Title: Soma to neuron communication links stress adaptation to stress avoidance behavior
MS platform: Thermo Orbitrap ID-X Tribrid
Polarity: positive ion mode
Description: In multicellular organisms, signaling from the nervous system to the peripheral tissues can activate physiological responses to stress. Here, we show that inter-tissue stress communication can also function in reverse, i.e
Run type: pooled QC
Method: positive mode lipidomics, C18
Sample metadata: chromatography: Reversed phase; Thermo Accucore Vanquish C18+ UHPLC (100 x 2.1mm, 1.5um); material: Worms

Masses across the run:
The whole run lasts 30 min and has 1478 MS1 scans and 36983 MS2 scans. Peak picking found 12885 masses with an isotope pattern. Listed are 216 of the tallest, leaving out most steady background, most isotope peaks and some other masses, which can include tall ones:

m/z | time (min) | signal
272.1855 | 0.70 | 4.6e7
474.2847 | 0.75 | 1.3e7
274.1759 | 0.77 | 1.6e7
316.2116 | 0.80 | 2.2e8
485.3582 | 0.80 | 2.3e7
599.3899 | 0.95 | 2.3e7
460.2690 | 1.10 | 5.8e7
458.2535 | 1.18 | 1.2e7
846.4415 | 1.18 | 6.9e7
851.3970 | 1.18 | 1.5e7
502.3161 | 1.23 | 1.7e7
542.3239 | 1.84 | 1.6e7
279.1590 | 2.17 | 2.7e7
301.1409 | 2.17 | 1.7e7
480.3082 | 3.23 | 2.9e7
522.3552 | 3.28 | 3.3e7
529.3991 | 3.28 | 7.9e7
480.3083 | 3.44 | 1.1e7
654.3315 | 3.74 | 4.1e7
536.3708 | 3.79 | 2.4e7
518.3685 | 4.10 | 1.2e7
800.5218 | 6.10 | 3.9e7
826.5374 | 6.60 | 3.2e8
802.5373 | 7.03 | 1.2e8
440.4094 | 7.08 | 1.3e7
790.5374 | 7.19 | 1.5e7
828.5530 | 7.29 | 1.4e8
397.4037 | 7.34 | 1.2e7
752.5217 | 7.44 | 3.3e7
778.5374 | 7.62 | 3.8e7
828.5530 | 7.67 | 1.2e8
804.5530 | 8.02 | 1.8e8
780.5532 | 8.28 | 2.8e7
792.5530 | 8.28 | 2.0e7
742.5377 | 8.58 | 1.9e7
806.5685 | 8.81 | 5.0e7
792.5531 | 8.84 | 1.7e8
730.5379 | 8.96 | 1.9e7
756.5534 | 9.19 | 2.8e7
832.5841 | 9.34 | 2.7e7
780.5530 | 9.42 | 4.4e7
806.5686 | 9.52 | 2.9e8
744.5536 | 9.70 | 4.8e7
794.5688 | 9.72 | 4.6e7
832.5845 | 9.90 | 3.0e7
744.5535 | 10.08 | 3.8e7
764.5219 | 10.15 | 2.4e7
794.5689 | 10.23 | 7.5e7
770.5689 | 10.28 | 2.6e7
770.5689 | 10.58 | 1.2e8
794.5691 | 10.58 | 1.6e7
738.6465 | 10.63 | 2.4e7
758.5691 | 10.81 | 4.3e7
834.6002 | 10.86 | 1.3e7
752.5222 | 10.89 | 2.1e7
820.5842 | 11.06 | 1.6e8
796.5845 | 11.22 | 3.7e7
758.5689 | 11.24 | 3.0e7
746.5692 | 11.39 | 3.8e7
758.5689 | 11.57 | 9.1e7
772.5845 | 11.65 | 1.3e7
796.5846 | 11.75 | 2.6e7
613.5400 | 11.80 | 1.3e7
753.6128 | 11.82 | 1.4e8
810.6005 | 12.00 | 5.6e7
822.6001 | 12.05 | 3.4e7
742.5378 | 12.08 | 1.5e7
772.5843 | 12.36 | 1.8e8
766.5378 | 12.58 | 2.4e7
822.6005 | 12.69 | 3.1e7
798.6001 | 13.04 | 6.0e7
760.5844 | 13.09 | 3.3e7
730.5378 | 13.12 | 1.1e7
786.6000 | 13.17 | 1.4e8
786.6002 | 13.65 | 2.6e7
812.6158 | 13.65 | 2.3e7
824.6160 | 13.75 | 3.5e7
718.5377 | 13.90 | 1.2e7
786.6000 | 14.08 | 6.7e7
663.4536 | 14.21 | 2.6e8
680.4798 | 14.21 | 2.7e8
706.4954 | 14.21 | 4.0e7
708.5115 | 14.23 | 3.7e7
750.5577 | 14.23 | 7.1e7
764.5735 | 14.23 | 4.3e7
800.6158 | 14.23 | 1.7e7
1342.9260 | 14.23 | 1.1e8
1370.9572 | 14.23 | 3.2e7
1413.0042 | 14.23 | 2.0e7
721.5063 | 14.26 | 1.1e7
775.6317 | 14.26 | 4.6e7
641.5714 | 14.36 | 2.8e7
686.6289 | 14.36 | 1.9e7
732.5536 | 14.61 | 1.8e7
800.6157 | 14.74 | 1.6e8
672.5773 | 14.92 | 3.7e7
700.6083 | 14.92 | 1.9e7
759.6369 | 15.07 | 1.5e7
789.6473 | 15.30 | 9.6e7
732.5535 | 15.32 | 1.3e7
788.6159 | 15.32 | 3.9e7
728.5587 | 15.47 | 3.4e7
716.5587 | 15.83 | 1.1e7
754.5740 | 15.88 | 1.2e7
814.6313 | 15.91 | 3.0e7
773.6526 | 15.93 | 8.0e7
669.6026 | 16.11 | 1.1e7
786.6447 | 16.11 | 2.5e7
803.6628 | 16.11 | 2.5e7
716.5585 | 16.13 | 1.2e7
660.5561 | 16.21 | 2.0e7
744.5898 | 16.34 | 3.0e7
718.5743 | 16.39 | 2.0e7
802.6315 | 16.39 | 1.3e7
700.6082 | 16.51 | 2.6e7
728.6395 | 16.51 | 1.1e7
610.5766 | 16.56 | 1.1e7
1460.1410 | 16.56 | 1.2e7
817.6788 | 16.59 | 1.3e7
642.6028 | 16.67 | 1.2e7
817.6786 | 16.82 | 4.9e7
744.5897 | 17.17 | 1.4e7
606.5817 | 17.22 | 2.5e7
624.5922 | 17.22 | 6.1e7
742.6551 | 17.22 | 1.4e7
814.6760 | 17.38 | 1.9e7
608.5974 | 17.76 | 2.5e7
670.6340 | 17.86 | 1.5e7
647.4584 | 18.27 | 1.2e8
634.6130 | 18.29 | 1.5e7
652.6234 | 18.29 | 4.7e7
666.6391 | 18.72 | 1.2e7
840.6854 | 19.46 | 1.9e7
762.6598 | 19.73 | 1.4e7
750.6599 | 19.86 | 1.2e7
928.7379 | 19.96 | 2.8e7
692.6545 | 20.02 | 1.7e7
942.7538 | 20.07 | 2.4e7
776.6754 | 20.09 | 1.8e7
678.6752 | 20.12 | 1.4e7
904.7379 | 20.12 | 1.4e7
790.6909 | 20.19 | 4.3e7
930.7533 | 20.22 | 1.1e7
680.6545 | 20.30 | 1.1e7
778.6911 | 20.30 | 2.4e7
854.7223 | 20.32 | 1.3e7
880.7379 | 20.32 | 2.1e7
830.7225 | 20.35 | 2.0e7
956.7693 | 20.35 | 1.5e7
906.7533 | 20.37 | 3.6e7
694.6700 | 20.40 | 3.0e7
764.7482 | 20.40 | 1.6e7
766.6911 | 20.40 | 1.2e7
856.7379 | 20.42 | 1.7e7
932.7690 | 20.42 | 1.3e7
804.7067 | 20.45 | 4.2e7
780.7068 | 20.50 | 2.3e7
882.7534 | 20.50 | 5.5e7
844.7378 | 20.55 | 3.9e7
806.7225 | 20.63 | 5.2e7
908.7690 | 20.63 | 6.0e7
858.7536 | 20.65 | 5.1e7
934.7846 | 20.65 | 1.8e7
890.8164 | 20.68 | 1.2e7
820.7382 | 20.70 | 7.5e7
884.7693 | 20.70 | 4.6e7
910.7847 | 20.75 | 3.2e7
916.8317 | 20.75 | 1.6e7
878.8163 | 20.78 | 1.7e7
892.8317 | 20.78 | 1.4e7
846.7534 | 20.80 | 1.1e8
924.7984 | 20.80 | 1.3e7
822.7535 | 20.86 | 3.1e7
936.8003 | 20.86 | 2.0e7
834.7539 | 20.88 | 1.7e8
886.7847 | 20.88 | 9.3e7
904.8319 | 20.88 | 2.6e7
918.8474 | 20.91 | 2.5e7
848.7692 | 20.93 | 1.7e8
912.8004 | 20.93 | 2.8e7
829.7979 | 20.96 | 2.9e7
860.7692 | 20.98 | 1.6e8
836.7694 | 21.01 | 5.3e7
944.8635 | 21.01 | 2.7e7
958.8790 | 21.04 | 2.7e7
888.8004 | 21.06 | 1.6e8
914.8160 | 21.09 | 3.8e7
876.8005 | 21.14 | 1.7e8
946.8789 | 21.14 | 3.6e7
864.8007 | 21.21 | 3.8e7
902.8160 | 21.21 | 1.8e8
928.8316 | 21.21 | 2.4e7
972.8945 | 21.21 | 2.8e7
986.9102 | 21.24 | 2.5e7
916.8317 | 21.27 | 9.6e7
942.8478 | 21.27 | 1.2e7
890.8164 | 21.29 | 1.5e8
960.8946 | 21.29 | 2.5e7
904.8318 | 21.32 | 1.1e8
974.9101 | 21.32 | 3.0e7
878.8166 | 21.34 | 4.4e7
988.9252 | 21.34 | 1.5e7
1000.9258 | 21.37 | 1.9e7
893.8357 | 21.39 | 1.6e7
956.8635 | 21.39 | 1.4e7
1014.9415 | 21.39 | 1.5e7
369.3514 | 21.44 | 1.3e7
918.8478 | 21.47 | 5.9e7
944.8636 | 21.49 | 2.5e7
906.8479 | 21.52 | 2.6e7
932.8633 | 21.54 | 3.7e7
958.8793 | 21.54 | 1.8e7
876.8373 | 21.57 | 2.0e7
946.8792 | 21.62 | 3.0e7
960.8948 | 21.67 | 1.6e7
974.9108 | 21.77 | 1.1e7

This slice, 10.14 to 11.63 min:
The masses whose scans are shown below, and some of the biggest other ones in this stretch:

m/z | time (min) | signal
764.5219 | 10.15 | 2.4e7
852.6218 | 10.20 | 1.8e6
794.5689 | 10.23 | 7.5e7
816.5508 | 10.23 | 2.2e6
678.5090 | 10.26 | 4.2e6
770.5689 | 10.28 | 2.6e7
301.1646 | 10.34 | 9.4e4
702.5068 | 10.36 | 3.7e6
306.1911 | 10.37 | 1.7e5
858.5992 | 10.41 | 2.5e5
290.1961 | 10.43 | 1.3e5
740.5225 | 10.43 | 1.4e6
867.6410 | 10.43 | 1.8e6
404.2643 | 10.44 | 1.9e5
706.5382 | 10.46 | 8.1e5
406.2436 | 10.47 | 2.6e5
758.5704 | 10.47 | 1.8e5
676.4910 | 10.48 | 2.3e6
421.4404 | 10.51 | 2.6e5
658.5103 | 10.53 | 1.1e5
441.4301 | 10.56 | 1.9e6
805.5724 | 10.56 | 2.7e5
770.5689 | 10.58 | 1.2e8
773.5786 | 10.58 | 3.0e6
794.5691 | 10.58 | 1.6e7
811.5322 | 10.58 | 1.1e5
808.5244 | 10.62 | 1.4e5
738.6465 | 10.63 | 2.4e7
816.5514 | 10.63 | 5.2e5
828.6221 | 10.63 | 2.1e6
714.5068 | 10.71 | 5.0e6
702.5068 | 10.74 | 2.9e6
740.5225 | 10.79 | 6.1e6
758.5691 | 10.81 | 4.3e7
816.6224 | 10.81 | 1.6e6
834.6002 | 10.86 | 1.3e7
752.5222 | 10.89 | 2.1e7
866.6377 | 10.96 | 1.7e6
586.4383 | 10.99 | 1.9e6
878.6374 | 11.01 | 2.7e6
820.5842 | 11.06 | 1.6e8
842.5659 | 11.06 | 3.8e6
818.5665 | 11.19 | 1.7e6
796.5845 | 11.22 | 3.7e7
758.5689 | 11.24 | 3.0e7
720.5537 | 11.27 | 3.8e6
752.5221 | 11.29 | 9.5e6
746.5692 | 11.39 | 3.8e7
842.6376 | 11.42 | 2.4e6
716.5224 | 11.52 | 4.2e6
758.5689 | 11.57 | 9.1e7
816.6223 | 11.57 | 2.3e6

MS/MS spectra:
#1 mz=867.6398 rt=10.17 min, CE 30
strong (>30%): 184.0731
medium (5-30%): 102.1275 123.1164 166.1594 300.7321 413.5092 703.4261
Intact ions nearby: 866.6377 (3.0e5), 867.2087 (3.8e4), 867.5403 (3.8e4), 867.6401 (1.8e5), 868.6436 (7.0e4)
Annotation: Small ions: 123.1164 C9H15+, 102.1275 C6H16N+. No formula scored well. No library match.

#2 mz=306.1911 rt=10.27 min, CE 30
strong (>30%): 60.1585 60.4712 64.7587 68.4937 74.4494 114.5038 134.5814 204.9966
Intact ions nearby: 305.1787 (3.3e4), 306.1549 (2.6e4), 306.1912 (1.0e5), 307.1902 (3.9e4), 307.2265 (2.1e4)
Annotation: Tentative composition C14H28NO6+. A better scan would help confirm this. Some main peaks are unassigned, so the spectrum may be mixed.

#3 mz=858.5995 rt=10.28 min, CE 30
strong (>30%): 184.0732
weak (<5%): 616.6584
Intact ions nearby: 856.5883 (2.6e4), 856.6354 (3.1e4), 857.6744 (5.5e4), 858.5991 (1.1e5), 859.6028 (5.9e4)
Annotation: C50H85NO8P+; most likely C50H84NO8P as [M+H]+. No structure assigned. Class: Glycerophospholipids. A better scan would help confirm this.
Peaks: 184.0732 C5H15NO4P+

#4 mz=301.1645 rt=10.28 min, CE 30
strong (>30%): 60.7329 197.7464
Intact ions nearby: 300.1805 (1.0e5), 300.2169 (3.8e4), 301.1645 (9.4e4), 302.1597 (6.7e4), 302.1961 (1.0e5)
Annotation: Ion formula C15H25O6+; adduct and structure open. Another ion of the same compound would help confirm this. Some main peaks are unassigned, so the spectrum may be mixed.

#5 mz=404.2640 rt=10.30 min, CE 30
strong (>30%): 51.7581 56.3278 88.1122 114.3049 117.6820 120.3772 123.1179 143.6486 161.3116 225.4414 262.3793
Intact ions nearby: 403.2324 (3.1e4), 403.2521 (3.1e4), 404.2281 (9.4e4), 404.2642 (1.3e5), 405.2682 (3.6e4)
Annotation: Tentative composition C20H38NO7+. Another ion of the same compound would help confirm this. Some main peaks are unassigned, so the spectrum may be mixed.

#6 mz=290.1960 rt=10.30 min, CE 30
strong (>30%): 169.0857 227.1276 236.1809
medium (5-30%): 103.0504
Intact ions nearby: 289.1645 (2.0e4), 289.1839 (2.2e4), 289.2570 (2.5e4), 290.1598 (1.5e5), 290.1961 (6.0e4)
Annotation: Tentative composition C14H28NO5+. Another ion of the same compound would help confirm this. Some main peaks are unassigned, so the spectrum may be mixed. The spectrum may be mixed.

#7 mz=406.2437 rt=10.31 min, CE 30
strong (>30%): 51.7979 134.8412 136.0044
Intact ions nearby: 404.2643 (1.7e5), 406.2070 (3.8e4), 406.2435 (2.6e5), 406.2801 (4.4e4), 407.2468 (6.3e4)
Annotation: Tentative composition C19H36NO8+. A better scan would help confirm this. Some main peaks are unassigned, so the spectrum may be mixed.

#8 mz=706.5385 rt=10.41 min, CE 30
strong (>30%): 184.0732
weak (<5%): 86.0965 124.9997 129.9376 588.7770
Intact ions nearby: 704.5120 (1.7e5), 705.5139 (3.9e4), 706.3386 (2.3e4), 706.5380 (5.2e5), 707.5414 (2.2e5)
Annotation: Fragments are those of a phosphatidylcholine. Mass fits PC 30:0, C38H76NO8P, as [M+H]+. Only the total of carbons and double bonds is known.
Peaks: 184.0732 C5H15NO4P+

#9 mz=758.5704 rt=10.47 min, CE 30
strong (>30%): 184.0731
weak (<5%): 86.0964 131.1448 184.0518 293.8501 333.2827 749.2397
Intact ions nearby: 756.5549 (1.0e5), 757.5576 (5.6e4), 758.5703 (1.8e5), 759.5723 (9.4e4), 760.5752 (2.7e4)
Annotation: [M+H]+ of PC 34:2, C42H80NO8P (rule-based lipid annotation).
Peaks: 184.0731 C5H15NO4P+

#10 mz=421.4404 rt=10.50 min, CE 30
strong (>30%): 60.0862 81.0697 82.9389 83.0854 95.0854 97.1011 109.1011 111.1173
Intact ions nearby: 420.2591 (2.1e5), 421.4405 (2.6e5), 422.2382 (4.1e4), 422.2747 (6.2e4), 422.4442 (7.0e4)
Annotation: Ion formula C29H57O+; adduct and structure open.
Peaks: 111.1173 C8H15+; 109.1011 C8H13+; 97.1011 C7H13+; 95.0854 C7H11+; 83.0854 C6H11+; 81.0697 C6H9+
Structure candidates for C29H56O [M+H]+, most likely first: nonacosa-20,23-dien-11-ol, CCCCCC=CCC=CCCCCCCCCC(O)CCCCCCCCCC 0.20; nonacosa-20,23-dien-10-ol, CCCCCC=CCC=CCCCCCCCCCC(O)CCCCCCCCC 0.15; cyclononacosanone, O=C1CCCCCCCCCCCCCCCCCCCCCCCCCCCC1 0.04; none of these 0.61

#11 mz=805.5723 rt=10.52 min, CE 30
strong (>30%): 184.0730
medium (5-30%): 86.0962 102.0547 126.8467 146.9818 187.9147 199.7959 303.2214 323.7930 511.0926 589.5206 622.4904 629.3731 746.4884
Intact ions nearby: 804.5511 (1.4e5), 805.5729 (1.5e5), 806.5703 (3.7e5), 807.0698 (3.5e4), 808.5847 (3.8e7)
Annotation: Small ions: 102.0547 C4H8NO2+, 86.0962 C5H12N+. No formula scored well. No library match.

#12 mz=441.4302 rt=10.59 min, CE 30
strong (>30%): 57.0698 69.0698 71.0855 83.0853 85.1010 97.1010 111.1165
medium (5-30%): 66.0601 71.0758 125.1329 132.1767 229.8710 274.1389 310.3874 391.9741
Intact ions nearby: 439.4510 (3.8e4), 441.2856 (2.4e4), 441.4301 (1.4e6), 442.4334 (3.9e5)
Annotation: Ion formula C28H57O3+; adduct and structure open.
Peaks: 125.1329 C9H17+; 111.1165 C8H15+; 97.1010 C7H13+; 85.1010 C6H13+; 83.0853 C6H11+; 71.0855 C5H11+; 69.0698 C5H9+; 57.0698 C4H9+

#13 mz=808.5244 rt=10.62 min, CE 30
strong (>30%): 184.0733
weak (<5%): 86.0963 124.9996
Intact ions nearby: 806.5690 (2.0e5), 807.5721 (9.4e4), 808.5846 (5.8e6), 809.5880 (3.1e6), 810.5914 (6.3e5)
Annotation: Ion formula C43H80KNO8P+; adduct and structure open. Class: Glycerophospholipids. Another ion of the same compound would help confirm this.

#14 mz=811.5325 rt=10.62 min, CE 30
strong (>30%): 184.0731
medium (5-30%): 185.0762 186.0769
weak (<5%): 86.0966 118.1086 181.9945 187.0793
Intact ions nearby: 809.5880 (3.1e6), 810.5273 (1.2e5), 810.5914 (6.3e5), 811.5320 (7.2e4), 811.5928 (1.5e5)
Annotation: Ion formula C44H77NO10P+; adduct and structure open. Class: Glycerophospholipids. What was isolated is the M+1 isotope of that ion. The spectrum may be mixed.

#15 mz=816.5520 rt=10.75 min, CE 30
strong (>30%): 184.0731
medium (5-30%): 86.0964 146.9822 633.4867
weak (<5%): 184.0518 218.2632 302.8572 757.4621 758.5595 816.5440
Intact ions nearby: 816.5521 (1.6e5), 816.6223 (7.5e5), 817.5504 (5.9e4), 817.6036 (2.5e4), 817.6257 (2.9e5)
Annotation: Ion formula C45H80NNaO8P+; adduct and structure open. Class: Glycerophospholipids. Another ion of the same compound would help confirm this.
Peaks: 816.5440 C45H80NNaO8P+ precursor; 633.4867 C42H65O4+; 146.9822 C2H5NaO4P+; 86.0964 C5H12N+

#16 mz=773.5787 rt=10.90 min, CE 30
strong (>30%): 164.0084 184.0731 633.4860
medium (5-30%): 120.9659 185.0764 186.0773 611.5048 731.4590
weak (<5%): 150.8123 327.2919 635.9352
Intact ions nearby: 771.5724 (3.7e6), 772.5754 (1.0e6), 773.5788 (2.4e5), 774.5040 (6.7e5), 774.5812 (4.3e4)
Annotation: Ion formula C42H82N2O8P+; adduct and structure open. Another ion of the same compound would help confirm this.
Peaks: 633.4860 C35H70O7P+; 184.0731 C5H15NO4P+

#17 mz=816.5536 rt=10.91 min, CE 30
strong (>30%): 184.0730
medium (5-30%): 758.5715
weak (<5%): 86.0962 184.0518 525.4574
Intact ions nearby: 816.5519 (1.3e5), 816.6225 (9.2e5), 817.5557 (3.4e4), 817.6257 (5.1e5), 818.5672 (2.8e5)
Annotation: Ion formula C45H80NNaO8P+; adduct and structure open. Class: Glycerophospholipids. Another ion of the same compound would help confirm this.

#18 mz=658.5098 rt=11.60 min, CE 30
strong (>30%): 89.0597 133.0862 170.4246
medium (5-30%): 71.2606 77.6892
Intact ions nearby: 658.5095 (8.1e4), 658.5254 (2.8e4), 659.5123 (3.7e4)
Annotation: Tentative composition C33H72NO11+.
Peaks: 133.0862 C6H13O3+; 89.0597 C4H9O2+
Structure candidates for C33H68O11 [M+NH4]+, most likely first: C13-Alcohol-10-ethoxylate, CCCCCCCCCCCCCOCCOCCOCCOCCOCCOCCOCCOCCOCCOCCO 0.10; none of these 0.90

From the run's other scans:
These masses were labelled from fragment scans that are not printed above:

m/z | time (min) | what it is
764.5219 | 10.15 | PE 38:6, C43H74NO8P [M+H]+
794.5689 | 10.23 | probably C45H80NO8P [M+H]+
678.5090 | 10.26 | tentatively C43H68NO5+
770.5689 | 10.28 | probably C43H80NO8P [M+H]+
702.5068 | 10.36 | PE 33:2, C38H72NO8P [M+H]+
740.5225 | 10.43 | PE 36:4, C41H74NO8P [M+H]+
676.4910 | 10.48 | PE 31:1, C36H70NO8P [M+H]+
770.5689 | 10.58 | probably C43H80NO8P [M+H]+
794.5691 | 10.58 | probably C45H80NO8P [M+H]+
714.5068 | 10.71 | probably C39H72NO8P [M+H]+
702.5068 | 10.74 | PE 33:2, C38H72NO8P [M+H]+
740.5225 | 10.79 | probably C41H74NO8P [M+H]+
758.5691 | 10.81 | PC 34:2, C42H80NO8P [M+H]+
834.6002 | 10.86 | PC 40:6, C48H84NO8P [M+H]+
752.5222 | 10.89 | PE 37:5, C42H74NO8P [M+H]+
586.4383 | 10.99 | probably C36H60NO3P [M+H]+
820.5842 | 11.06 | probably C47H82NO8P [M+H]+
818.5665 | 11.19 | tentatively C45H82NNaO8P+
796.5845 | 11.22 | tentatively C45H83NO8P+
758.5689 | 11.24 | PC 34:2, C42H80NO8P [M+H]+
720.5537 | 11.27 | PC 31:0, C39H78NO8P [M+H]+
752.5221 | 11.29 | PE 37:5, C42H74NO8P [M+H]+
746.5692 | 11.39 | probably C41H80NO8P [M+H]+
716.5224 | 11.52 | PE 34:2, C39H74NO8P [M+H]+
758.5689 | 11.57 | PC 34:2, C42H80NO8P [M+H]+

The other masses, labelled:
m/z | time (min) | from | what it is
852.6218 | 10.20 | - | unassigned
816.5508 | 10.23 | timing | probably [M+Na]+ of the molecule that gives 794.5689 (C45H80NO8P)
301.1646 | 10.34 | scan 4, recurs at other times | probably C15H25O6+ (the spectrum may be mixed) (perhaps background, or a peak's tail)
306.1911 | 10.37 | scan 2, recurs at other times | tentatively C14H28NO6+ (the spectrum may be mixed) (perhaps background, or a peak's tail)
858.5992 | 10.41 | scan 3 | probably C50H84NO8P [M+H]+
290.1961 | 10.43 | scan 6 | tentatively C14H28NO5+ (the spectrum may be mixed)
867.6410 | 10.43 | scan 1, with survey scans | probably an isotope peak of 866.6378
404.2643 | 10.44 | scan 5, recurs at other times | tentatively C20H38NO7+ (the spectrum may be mixed) (perhaps background, or a peak's tail)
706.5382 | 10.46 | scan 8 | PC 30:0, C38H76NO8P [M+H]+
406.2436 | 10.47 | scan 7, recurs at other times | tentatively C19H36NO8+ (the spectrum may be mixed) (perhaps background, or a peak's tail)
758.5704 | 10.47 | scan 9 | PC 34:2, C42H80NO8P [M+H]+
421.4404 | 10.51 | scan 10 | C29H57O+
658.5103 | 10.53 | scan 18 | tentatively C33H72NO11+
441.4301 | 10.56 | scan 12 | C28H57O3+
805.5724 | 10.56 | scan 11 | unassigned
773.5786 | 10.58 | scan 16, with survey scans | probably an isotope peak of 770.5689, and not the ion that its scan alone suggests
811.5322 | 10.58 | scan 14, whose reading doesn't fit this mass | unassigned
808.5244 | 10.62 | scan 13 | probably C43H80KNO8P+
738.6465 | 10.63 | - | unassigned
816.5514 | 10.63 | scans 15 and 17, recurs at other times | probably C45H80NNaO8P+ (perhaps background, or a peak's tail)
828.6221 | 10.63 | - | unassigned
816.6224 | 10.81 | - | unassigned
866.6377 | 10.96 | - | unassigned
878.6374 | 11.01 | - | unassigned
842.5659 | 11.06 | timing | probably [M+Na]+ of the molecule that gives 820.5842 (C47H82NO8P)
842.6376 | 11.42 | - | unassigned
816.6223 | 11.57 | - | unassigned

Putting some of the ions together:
- At 10.23 min, 2 masses probably come from one molecule, C45H80NO8P: 794.5689 [M+H]+ and 816.5508 [M+Na]+.
- At 11.06 min, 2 masses probably come from one molecule, C47H82NO8P: 820.5842 [M+H]+ and 842.5659 [M+Na]+.